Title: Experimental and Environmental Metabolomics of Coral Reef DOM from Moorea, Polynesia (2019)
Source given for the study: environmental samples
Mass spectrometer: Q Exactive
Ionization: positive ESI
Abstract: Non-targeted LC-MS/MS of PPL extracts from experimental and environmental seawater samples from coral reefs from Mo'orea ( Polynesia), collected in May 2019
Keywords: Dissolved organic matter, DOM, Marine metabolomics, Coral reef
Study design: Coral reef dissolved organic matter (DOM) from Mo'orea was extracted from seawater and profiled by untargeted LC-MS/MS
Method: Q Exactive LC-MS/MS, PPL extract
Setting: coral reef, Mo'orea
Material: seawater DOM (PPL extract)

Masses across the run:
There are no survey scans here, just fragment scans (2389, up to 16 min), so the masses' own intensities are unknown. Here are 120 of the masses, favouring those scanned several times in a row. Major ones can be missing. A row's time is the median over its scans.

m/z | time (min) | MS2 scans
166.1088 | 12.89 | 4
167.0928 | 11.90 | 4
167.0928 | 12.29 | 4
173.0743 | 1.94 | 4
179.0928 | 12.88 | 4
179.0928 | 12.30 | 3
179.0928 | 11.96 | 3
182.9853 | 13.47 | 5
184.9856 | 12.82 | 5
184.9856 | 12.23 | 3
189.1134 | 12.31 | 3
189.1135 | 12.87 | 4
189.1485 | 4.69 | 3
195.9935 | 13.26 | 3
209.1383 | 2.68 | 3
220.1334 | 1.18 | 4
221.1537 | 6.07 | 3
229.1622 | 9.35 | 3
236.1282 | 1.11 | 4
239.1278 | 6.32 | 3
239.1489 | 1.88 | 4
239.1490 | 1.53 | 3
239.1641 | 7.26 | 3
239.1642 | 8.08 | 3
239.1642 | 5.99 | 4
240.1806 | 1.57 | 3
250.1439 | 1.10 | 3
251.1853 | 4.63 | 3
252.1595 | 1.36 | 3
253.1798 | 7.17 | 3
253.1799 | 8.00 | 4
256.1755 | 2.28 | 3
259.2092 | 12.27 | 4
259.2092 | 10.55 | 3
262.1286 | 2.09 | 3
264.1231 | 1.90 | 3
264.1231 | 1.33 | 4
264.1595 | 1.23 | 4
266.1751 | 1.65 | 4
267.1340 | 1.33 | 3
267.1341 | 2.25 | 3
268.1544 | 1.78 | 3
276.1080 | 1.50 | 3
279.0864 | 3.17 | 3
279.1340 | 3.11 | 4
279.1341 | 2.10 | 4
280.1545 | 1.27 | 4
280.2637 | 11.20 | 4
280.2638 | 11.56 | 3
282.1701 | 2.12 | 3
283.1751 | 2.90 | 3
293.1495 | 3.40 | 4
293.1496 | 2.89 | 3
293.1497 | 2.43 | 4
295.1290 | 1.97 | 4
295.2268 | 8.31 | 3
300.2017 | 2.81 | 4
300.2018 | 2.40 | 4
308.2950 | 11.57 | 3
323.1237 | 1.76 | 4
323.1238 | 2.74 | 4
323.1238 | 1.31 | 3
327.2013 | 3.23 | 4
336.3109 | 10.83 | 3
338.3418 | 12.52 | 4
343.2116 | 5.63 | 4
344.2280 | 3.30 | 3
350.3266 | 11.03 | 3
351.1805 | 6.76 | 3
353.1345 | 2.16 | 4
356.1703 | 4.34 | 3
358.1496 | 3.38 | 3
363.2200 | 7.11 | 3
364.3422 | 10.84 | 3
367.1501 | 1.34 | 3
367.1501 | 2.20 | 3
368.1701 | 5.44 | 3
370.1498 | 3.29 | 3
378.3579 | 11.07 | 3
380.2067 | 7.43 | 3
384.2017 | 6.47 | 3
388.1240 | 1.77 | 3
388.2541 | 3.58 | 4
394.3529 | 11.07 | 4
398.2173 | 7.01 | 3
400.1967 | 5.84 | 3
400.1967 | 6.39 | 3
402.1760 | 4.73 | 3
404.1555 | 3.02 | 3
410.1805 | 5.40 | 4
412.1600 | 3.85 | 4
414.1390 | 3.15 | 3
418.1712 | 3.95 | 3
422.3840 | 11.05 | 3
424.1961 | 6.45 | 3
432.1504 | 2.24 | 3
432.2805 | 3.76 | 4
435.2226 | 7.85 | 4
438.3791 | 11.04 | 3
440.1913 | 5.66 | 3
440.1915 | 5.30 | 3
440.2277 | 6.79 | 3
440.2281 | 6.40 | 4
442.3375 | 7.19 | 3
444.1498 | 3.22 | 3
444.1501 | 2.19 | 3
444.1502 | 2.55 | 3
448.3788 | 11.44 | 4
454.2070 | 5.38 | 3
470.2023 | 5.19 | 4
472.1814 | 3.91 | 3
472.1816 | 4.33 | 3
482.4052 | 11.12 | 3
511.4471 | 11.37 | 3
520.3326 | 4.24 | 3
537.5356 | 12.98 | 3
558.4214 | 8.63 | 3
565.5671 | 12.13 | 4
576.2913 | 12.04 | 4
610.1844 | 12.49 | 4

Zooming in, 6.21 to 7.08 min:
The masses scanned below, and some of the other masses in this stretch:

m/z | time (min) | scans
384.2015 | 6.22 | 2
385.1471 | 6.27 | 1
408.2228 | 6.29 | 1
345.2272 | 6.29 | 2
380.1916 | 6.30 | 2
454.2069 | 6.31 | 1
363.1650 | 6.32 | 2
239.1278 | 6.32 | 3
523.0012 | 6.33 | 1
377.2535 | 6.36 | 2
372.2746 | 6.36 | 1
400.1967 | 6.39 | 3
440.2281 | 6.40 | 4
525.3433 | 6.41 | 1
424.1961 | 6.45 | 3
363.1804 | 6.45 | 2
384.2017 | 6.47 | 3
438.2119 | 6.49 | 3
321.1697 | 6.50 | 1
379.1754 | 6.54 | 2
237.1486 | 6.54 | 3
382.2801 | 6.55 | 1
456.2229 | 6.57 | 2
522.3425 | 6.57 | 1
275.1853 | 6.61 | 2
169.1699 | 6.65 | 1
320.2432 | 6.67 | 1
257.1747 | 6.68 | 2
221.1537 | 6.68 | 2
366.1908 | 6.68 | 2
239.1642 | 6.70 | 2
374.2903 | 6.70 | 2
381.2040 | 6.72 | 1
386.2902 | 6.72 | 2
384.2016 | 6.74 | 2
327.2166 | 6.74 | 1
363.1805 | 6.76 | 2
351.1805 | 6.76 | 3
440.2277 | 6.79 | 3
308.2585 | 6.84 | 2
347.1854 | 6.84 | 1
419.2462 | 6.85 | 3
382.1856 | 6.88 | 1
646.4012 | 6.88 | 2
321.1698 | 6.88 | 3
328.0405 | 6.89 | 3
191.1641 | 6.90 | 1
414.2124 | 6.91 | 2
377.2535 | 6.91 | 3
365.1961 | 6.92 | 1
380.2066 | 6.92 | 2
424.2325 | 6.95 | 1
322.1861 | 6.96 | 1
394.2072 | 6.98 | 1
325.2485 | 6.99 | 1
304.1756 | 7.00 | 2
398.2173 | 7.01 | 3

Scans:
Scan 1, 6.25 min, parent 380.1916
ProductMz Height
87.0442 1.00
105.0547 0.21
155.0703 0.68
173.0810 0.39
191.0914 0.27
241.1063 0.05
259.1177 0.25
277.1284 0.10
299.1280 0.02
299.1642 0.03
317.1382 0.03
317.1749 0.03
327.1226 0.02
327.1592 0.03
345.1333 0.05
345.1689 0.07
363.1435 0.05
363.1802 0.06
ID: Likely CC(O)CC(=O)OC(C)CC(=O)OC(C)CC(=O)OC(C)CC(=O)O (C16H26O9, [M+NH4]+). Class: Carboxylic acids and derivatives.
Possible structures for C16H26O9 [M+NH4]+ (probability): CC(O)CC(=O)OC(C)CC(=O)OC(C)CC(=O)OC(C)CC(=O)O (71%); not listed (29%)
Annotated peaks: 87.0442 = C4H7O2+; 105.0547 = C4H9O3+; 155.0703 = C8H11O3+; 173.0810 = C8H13O4+; 191.0914 = C8H15O5+; 259.1177 = C12H19O6+; 277.1284 = C12H21O7+

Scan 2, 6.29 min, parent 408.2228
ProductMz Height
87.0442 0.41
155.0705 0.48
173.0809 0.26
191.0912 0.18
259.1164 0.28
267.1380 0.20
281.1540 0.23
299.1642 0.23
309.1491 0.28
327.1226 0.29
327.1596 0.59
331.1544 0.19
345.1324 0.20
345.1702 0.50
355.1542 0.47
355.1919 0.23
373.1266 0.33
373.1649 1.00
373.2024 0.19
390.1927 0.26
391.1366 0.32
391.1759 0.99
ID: Composition C18H34NO9+; not identified further. A better scan would help confirm this. Some main peaks are unassigned, so the spectrum may be mixed.

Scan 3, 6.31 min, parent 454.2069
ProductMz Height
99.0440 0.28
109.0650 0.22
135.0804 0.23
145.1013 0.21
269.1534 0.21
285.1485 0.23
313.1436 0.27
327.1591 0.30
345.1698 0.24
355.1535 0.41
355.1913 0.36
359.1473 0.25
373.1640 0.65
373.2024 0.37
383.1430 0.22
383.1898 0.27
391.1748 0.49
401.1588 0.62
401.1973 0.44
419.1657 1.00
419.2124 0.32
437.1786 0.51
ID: Likely formula C22H28O9 ([M+NH4]+, ion C22H32NO9+).
Annotated peaks: 99.0440 = C5H7O2+; 109.0650 = C7H9O+; 135.0804 = C9H11O+; 145.1013 = C11H13+; 269.1534 = C18H21O2+; 285.1485 = C18H21O3+; 313.1436 = C19H21O4+; 327.1591 = C20H23O4+; 345.1698 = C20H25O5+; 355.1535 = C21H23O5+; 373.1640 = C21H25O6+; 391.1748 = C21H27O7+; 401.1588 = C22H25O7+

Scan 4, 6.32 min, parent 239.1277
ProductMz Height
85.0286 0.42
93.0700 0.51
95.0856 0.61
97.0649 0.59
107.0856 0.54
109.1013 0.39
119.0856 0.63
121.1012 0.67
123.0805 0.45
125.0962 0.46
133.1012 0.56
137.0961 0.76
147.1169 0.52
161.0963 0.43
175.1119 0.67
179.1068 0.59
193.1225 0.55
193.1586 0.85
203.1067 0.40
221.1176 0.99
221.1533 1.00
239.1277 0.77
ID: Composition C13H19O4+; not identified further.
Annotated peaks: 85.0286 = C4H5O2+; 93.0700 = C7H9+; 95.0856 = C7H11+; 97.0649 = C6H9O+; 107.0856 = C8H11+; 109.1013 = C8H13+; 119.0856 = C9H11+; 121.1012 = C9H13+; 123.0805 = C8H11O+; 125.0962 = C8H13O+; 133.1012 = C10H13+; 137.0961 = C9H13O+; 147.1169 = C11H15+; 161.0963 = C11H13O+; 175.1119 = C12H15O+; 179.1068 = C11H15O2+; 193.1225 = C12H17O2+; 203.1067 = C13H15O2+; 221.1176 = C13H17O3+; 239.1277 = C13H19O4+ precursor

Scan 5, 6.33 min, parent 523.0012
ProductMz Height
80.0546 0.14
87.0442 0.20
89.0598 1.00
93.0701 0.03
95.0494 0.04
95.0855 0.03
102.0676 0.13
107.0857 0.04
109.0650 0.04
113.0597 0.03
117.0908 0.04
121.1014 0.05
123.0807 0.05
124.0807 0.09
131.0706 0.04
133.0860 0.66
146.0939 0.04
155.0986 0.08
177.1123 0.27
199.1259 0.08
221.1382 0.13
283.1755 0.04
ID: By mass alone: 133.0860 C6H13O3+, 89.0598 C4H9O2+, 87.0442 C4H7O2+. No formula scored well. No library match.

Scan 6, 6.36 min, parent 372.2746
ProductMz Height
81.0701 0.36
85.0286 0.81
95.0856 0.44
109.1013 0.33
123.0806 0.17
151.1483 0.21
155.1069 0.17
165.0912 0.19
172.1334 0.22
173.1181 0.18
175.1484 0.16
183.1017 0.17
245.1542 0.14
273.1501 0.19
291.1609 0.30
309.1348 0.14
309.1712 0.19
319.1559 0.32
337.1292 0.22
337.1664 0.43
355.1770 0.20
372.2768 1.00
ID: Likely formula C20H37NO5 ([M+H]+, ion C20H38NO5+).
Annotated peaks: 81.0701 = C6H9+; 85.0286 = C4H5O2+; 95.0856 = C7H11+; 109.1013 = C8H13+; 123.0806 = C8H11O+; 151.1483 = C11H19+; 155.1069 = C9H15O2+; 165.0912 = C10H13O2+; 172.1334 = C9H18NO2+; 173.1181 = C9H17O3+; 175.1484 = C13H19+; 183.1017 = C10H15O3+; 372.2768 = C20H38NO5+ precursor

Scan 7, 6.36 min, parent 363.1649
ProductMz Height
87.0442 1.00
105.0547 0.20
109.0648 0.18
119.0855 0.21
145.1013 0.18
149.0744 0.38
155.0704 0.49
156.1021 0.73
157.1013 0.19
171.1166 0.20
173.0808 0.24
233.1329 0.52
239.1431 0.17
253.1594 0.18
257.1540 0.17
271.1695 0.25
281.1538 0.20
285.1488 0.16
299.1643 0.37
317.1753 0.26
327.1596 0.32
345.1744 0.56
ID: Comes out with scan 1, and together they fit one molecule, C16H26O9, as [M+NH4]+ there and [M+H]+ here. So this ion is probably C16H27O9+.
Possible structures (probability): CC(O)CC(=O)OC(C)CC(=O)OC(C)CC(=O)OC(C)CC(=O)O as [M+H]+ (51%); CC(O)CC(=O)OCC(O)C(COC(=O)CC(C)O)OC(=O)CC(C)O as [M+H-H2O]+ (5%); not listed (44%)
Annotated peaks: 87.0442 = C4H7O2+; 105.0547 = C4H9O3+; 109.0648 = C7H9O+; 119.0855 = C9H11+; 145.1013 = C11H13+; 155.0704 = C8H11O3+; 157.1013 = C12H13+; 171.1166 = C13H15+; 173.0808 = C8H13O4+

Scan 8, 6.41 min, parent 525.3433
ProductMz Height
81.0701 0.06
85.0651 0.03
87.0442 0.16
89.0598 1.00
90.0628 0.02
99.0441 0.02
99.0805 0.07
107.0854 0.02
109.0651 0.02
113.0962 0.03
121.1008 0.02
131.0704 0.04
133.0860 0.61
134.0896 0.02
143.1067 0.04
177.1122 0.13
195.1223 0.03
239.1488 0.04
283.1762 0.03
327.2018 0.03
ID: By mass alone: 133.0860 C6H13O3+, 99.0805 C6H11O+, 89.0598 C4H9O2+, 87.0442 C4H7O2+, 81.0701 C6H9+. Formula candidates: C29H49O8+, score 0.45. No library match.

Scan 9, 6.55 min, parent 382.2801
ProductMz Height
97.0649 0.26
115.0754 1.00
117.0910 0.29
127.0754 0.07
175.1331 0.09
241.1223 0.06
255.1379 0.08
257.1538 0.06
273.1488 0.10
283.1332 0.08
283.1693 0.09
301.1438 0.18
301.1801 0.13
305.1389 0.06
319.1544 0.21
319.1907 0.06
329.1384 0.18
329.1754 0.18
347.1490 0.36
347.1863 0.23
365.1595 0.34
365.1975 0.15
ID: Likely formula C18H36O7 ([M+NH4]+, ion C18H40NO7+). Some main peaks are unassigned, so the spectrum may be mixed.

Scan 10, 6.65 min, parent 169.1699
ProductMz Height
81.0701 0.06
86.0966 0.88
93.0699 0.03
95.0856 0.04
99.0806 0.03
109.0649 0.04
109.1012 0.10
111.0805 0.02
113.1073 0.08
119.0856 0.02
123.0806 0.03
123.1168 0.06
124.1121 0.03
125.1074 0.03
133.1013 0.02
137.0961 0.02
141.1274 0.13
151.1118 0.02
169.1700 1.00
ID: Likely formula C10H20N2 ([M+H]+, ion C10H21N2+).
Annotated peaks: 81.0701 = C6H9+; 86.0966 = C5H12N+; 95.0856 = C7H11+; 109.1012 = C8H13+; 113.1073 = C6H13N2+; 123.1168 = C9H15+; 169.1700 = C10H21N2+ precursor

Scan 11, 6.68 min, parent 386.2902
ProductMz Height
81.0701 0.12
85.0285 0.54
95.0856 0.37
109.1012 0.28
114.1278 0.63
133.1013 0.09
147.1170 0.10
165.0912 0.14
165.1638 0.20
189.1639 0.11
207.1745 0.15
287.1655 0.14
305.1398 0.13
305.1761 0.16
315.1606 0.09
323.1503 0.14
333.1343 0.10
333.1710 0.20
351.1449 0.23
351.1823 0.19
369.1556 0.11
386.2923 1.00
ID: Best ion formula, uncertain: C21H40NO5+.
Annotated peaks: 81.0701 = C6H9+; 85.0285 = C4H5O2+; 95.0856 = C7H11+; 109.1012 = C8H13+; 114.1278 = C7H16N+; 133.1013 = C10H13+; 147.1170 = C11H15+; 165.0912 = C10H13O2+; 165.1638 = C12H21+; 189.1639 = C14H21+; 207.1745 = C14H23O+; 386.2923 = C21H40NO5+ precursor

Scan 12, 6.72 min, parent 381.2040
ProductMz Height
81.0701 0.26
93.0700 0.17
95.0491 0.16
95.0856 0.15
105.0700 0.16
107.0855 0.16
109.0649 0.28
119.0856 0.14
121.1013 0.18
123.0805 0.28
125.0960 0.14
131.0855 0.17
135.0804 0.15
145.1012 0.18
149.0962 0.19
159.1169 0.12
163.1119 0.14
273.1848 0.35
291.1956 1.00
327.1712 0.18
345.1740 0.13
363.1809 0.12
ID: Best ion formula, uncertain: C22H30NaO4+. Another ion of the same compound would help confirm this.
Annotated peaks: 81.0701 = C6H9+; 93.0700 = C7H9+; 95.0491 = C6H7O+; 95.0856 = C7H11+; 105.0700 = C8H9+; 107.0855 = C8H11+; 109.0649 = C7H9O+; 119.0856 = C9H11+; 121.1013 = C9H13+; 123.0805 = C8H11O+; 125.0960 = C8H13O+; 131.0855 = C10H11+; 135.0804 = C9H11O+; 145.1012 = C11H13+; 149.0962 = C10H13O+; 159.1169 = C12H15+; 163.1119 = C11H15O+; 273.1848 = C18H25O2+; 291.1956 = C18H27O3+

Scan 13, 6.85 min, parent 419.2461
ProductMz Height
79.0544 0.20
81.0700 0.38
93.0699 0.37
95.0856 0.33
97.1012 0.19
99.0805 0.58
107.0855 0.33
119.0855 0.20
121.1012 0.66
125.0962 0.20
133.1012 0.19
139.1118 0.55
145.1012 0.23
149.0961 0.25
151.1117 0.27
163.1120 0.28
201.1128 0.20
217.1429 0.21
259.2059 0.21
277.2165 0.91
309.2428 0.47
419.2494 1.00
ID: By mass alone: 163.1120 C11H15O+, 151.1117 C10H15O+, 149.0961 C10H13O+, 145.1012 C11H13+, 139.1118 C9H15O+, 133.1012 C10H13+, 125.0962 C8H13O+, 121.1012 C9H13+, 119.0855 C9H11+, 107.0855 C8H11+, 99.0805 C6H11O+, 97.1012 C7H13+, 95.0856 C7H11+, 93.0699 C7H9+, 81.0700 C6H9+, 79.0544 C6H7+. Formula candidates: C23H36N2O3P+, score 0.41; C21H39O6S+, score 0.38; C24H36ClN2O2+, score 0.09. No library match.

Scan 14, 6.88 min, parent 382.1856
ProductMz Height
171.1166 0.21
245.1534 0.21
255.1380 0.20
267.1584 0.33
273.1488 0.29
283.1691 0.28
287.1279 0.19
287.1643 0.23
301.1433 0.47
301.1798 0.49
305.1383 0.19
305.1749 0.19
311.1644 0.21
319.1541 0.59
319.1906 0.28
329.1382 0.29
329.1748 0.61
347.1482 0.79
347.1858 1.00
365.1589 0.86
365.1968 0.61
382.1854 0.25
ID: Likely formula C19H24O7 ([M+NH4]+, ion C19H28NO7+).
Annotated peaks: 171.1166 = C13H15+; 245.1534 = C16H21O2+; 255.1380 = C17H19O2+; 267.1584 = C15H23O4+; 273.1488 = C17H21O3+; 287.1279 = C17H19O4+; 287.1643 = C18H23O3+; 301.1433 = C18H21O4+; 305.1383 = C17H21O5+; 305.1749 = C18H25O4+; 319.1541 = C18H23O5+; 329.1382 = C19H21O5+; 347.1482 = C19H23O6+; 365.1589 = C19H25O7+; 382.1854 = C19H28NO7+ precursor

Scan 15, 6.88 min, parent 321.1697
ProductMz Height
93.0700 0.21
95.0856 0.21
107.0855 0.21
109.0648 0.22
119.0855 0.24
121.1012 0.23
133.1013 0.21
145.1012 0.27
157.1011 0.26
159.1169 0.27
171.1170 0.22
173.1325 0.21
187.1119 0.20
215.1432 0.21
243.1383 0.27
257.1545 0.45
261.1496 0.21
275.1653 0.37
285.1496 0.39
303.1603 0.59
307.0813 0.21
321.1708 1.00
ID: Likely formula C18H24O5 ([M+H]+, ion C18H25O5+).
Annotated peaks: 93.0700 = C7H9+; 95.0856 = C7H11+; 107.0855 = C8H11+; 109.0648 = C7H9O+; 119.0855 = C9H11+; 121.1012 = C9H13+; 133.1013 = C10H13+; 145.1012 = C11H13+; 157.1011 = C12H13+; 159.1169 = C12H15+; 171.1170 = C13H15+; 173.1325 = C13H17+; 187.1119 = C13H15O+; 215.1432 = C15H19O+; 243.1383 = C16H19O2+; 257.1545 = C17H21O2+; 261.1496 = C16H21O3+; 275.1653 = C17H23O3+; 285.1496 = C18H21O3+; 303.1603 = C18H23O4+; 321.1708 = C18H25O5+ precursor

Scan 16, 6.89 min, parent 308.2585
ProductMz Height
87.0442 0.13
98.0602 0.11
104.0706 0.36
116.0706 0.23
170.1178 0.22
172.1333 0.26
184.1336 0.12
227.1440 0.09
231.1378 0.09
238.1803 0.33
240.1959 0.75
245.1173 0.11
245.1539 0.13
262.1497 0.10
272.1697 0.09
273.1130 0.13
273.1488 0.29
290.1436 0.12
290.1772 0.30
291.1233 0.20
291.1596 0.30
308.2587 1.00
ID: Best ion formula, uncertain: C19H34NO2+.
Annotated peaks: 87.0442 = C4H7O2+; 98.0602 = C5H8NO+; 104.0706 = C4H10NO2+; 116.0706 = C5H10NO2+; 170.1178 = C9H16NO2+; 172.1333 = C9H18NO2+; 184.1336 = C10H18NO2+; 238.1803 = C14H24NO2+; 240.1959 = C14H26NO2+; 308.2587 = C19H34NO2+ precursor

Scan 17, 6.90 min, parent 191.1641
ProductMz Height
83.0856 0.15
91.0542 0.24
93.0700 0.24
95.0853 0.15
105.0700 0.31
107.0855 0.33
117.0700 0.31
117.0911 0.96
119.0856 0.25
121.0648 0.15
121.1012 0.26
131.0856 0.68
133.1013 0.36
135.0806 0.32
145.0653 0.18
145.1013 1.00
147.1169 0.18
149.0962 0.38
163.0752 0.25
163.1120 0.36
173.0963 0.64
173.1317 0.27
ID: Likely formula C10H22O3 ([M+H]+, ion C10H23O3+).

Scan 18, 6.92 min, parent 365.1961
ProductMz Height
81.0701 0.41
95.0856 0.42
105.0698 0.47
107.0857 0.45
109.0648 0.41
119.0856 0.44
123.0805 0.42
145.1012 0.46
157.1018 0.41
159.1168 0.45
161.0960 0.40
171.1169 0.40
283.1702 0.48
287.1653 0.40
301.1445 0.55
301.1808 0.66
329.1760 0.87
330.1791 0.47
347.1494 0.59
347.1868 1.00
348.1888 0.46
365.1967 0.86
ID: Likely formula C20H28O6 ([M+H]+, ion C20H29O6+).
Annotated peaks: 81.0701 = C6H9+; 95.0856 = C7H11+; 105.0698 = C8H9+; 107.0857 = C8H11+; 109.0648 = C7H9O+; 119.0856 = C9H11+; 123.0805 = C8H11O+; 145.1012 = C11H13+; 157.1018 = C12H13+; 159.1168 = C12H15+; 161.0960 = C11H13O+; 171.1169 = C13H15+; 283.1702 = C19H23O2+; 301.1445 = C18H21O4+; 301.1808 = C19H25O3+; 329.1760 = C20H25O4+; 365.1967 = C20H29O6+ precursor

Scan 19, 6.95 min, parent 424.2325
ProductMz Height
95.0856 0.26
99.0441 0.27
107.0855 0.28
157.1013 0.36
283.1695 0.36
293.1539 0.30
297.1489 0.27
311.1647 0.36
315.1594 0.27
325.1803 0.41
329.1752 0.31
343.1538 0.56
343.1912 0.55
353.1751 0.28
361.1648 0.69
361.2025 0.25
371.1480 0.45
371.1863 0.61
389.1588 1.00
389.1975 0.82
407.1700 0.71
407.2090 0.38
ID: Likely formula C22H30O7 ([M+NH4]+, ion C22H34NO7+).
Annotated peaks: 95.0856 = C7H11+; 99.0441 = C5H7O2+; 107.0855 = C8H11+; 157.1013 = C12H13+; 283.1695 = C19H23O2+; 293.1539 = C20H21O2+; 297.1489 = C19H21O3+; 311.1647 = C20H23O3+; 315.1594 = C19H23O4+; 325.1803 = C21H25O3+; 329.1752 = C20H25O4+; 343.1538 = C20H23O5+; 343.1912 = C21H27O4+; 353.1751 = C22H25O4+; 361.1648 = C20H25O6+; 371.1863 = C22H27O5+

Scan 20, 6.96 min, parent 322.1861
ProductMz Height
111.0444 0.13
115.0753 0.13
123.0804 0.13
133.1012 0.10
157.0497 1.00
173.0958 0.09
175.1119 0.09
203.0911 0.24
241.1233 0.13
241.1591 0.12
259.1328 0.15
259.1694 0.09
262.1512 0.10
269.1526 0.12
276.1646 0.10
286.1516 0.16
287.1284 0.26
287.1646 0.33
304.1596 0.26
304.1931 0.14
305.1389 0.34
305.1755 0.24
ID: Best ion formula, uncertain: C14H28NO7+. Some main peaks are unassigned, so the spectrum may be mixed.

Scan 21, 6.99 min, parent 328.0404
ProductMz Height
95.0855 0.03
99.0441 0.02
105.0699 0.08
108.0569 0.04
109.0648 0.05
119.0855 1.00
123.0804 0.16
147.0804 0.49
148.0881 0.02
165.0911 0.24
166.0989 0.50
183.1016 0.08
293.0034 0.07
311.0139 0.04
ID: By mass alone: 123.0804 C8H11O+, 119.0855 C9H11+, 105.0699 C8H9+. Formula candidates: C14H15ClNO4S+, score 0.39. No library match.

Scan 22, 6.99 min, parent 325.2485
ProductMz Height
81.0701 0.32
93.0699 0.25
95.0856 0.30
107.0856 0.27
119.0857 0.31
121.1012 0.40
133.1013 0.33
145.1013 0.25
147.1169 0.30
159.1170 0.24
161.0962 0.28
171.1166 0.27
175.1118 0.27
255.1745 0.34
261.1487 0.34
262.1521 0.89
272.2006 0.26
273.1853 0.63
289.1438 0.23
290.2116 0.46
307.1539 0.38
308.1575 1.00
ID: Likely formula C18H32N2O3 ([M+H]+, ion C18H33N2O3+). A better scan would help confirm this.
Annotated peaks: 81.0701 = C6H9+; 93.0699 = C7H9+; 95.0856 = C7H11+; 107.0856 = C8H11+; 119.0857 = C9H11+; 121.1012 = C9H13+; 133.1013 = C10H13+; 145.1013 = C11H13+; 147.1169 = C11H15+; 159.1170 = C12H15+; 161.0962 = C11H13O+; 171.1166 = C13H15+; 175.1118 = C12H15O+; 272.2006 = C18H26NO+; 290.2116 = C18H28NO2+

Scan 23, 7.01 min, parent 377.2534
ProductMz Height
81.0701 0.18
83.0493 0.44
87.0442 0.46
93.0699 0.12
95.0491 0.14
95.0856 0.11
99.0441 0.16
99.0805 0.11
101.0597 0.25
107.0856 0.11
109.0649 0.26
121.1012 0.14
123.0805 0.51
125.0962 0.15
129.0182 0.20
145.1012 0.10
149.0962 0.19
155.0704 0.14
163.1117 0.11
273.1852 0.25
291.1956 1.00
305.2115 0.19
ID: Likely formula C19H36O7 ([M+H]+, ion C19H37O7+). Class: Fatty Acyls. A better scan would help confirm this.
Annotated peaks: 81.0701 = C6H9+; 83.0493 = C5H7O+; 87.0442 = C4H7O2+; 93.0699 = C7H9+; 95.0491 = C6H7O+; 95.0856 = C7H11+; 99.0441 = C5H7O2+; 99.0805 = C6H11O+; 101.0597 = C5H9O2+; 107.0856 = C8H11+; 109.0649 = C7H9O+; 121.1012 = C9H13+; 123.0805 = C8H11O+; 125.0962 = C8H13O+; 129.0182 = C5H5O4+; 145.1012 = C11H13+; 149.0962 = C10H13O+; 155.0704 = C8H11O3+; 163.1117 = C11H15O+; 273.1852 = C18H25O2+; 291.1956 = C18H27O3+; 305.2115 = C19H29O3+

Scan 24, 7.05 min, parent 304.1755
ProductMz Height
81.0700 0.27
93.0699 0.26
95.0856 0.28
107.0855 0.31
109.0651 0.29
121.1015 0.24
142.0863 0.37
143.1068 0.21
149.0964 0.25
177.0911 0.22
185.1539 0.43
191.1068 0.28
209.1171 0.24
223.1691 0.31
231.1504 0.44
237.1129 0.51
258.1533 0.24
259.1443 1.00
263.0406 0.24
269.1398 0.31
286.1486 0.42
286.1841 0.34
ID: Composition C14H26NO6+; not identified further.
Annotated peaks: 81.0700 = C6H9+; 93.0699 = C7H9+; 95.0856 = C7H11+; 107.0855 = C8H11+; 109.0651 = C7H9O+; 121.1015 = C9H13+; 143.1068 = C8H15O2+; 149.0964 = C10H13O+; 177.0911 = C11H13O2+; 185.1539 = C11H21O2+; 191.1068 = C12H15O2+; 209.1171 = C12H17O3+; 237.1129 = C13H17O4+

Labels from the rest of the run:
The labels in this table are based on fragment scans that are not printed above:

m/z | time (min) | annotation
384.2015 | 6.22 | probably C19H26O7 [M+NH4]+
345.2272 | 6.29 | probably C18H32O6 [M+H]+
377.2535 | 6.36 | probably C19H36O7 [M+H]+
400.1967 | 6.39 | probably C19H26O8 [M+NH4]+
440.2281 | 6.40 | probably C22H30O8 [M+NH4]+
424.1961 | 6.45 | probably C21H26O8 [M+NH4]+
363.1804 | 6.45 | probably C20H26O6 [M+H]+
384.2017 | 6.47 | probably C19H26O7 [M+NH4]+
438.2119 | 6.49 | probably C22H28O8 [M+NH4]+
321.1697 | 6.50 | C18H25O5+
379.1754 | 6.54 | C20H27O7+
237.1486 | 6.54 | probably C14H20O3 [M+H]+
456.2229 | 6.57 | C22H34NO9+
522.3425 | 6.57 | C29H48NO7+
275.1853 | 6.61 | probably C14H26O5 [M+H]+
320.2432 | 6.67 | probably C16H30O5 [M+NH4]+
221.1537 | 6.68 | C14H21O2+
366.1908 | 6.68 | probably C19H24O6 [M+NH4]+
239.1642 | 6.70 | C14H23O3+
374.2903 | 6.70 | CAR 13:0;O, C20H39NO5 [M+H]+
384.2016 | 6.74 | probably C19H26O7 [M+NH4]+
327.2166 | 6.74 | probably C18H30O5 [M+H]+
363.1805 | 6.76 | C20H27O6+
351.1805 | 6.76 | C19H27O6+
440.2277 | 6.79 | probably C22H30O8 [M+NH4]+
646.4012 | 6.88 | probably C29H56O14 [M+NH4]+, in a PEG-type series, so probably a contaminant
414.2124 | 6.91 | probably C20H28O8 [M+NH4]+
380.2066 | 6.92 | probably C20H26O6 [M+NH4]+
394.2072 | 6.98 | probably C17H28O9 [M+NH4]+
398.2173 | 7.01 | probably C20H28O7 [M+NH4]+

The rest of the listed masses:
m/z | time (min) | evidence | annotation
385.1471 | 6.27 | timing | probably [M+Na]+ of the molecule that gives 380.1916 (C16H26O9)
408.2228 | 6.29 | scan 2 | probably C18H34NO9+ (the spectrum may be mixed)
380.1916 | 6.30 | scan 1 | likely CC(O)CC(=O)OC(C)CC(=O)OC(C)CC(=O)OC(C)CC(=O)O, C16H26O9 [M+NH4]+
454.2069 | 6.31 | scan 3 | probably C22H28O9 [M+NH4]+
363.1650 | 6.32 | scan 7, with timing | probably [M+H]+ of the molecule that gives 380.1916 (C16H26O9)
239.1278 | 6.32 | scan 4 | C13H19O4+
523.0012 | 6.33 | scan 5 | no label
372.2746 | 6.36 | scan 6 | probably C20H37NO5 [M+H]+
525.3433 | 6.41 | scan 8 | no label
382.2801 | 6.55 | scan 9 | probably C18H36O7 [M+NH4]+ (the spectrum may be mixed)
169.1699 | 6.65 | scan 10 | probably C10H20N2 [M+H]+
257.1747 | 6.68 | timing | probably [M+H-H2O]+ of the molecule that gives 275.1853 (C14H26O5)
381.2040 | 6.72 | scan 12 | tentatively C22H30NaO4+
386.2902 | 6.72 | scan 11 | tentatively C21H40NO5+
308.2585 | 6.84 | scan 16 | tentatively C19H34NO2+
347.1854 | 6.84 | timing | probably [M+H-H2O]+ of the molecule that gives 365.1961 (C20H28O6)
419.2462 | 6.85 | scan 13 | no label
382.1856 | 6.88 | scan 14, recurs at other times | probably C19H24O7 [M+NH4]+ (perhaps background, or a peak's tail)
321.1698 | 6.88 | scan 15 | probably C18H24O5 [M+H]+
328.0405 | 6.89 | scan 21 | no label
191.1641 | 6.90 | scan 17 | probably C10H22O3 [M+H]+
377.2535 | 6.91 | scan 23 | probably C19H36O7 [M+H]+
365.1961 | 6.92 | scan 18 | probably C20H28O6 [M+H]+
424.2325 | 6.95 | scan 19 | probably C22H30O7 [M+NH4]+
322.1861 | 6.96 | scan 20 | tentatively C14H28NO7+ (the spectrum may be mixed)
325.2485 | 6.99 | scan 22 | probably C18H32N2O3 [M+H]+
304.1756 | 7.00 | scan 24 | C14H26NO6+

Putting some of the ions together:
- At 6.30 min, 3 masses probably come from one molecule, likely CC(O)CC(=O)OC(C)CC(=O)OC(C)CC(=O)OC(C)CC(=O)O (C16H26O9): 380.1916 [M+NH4]+, 363.1650 [M+H]+ and 385.1471 [M+Na]+.
- At 6.61 min, 2 masses probably come from one molecule, C14H26O5: 275.1853 [M+H]+ and 257.1747 [M+H-H2O]+.
- At 6.92 min, 2 masses probably come from one molecule, C20H28O6: 365.1961 [M+H]+ and 347.1854 [M+H-H2O]+.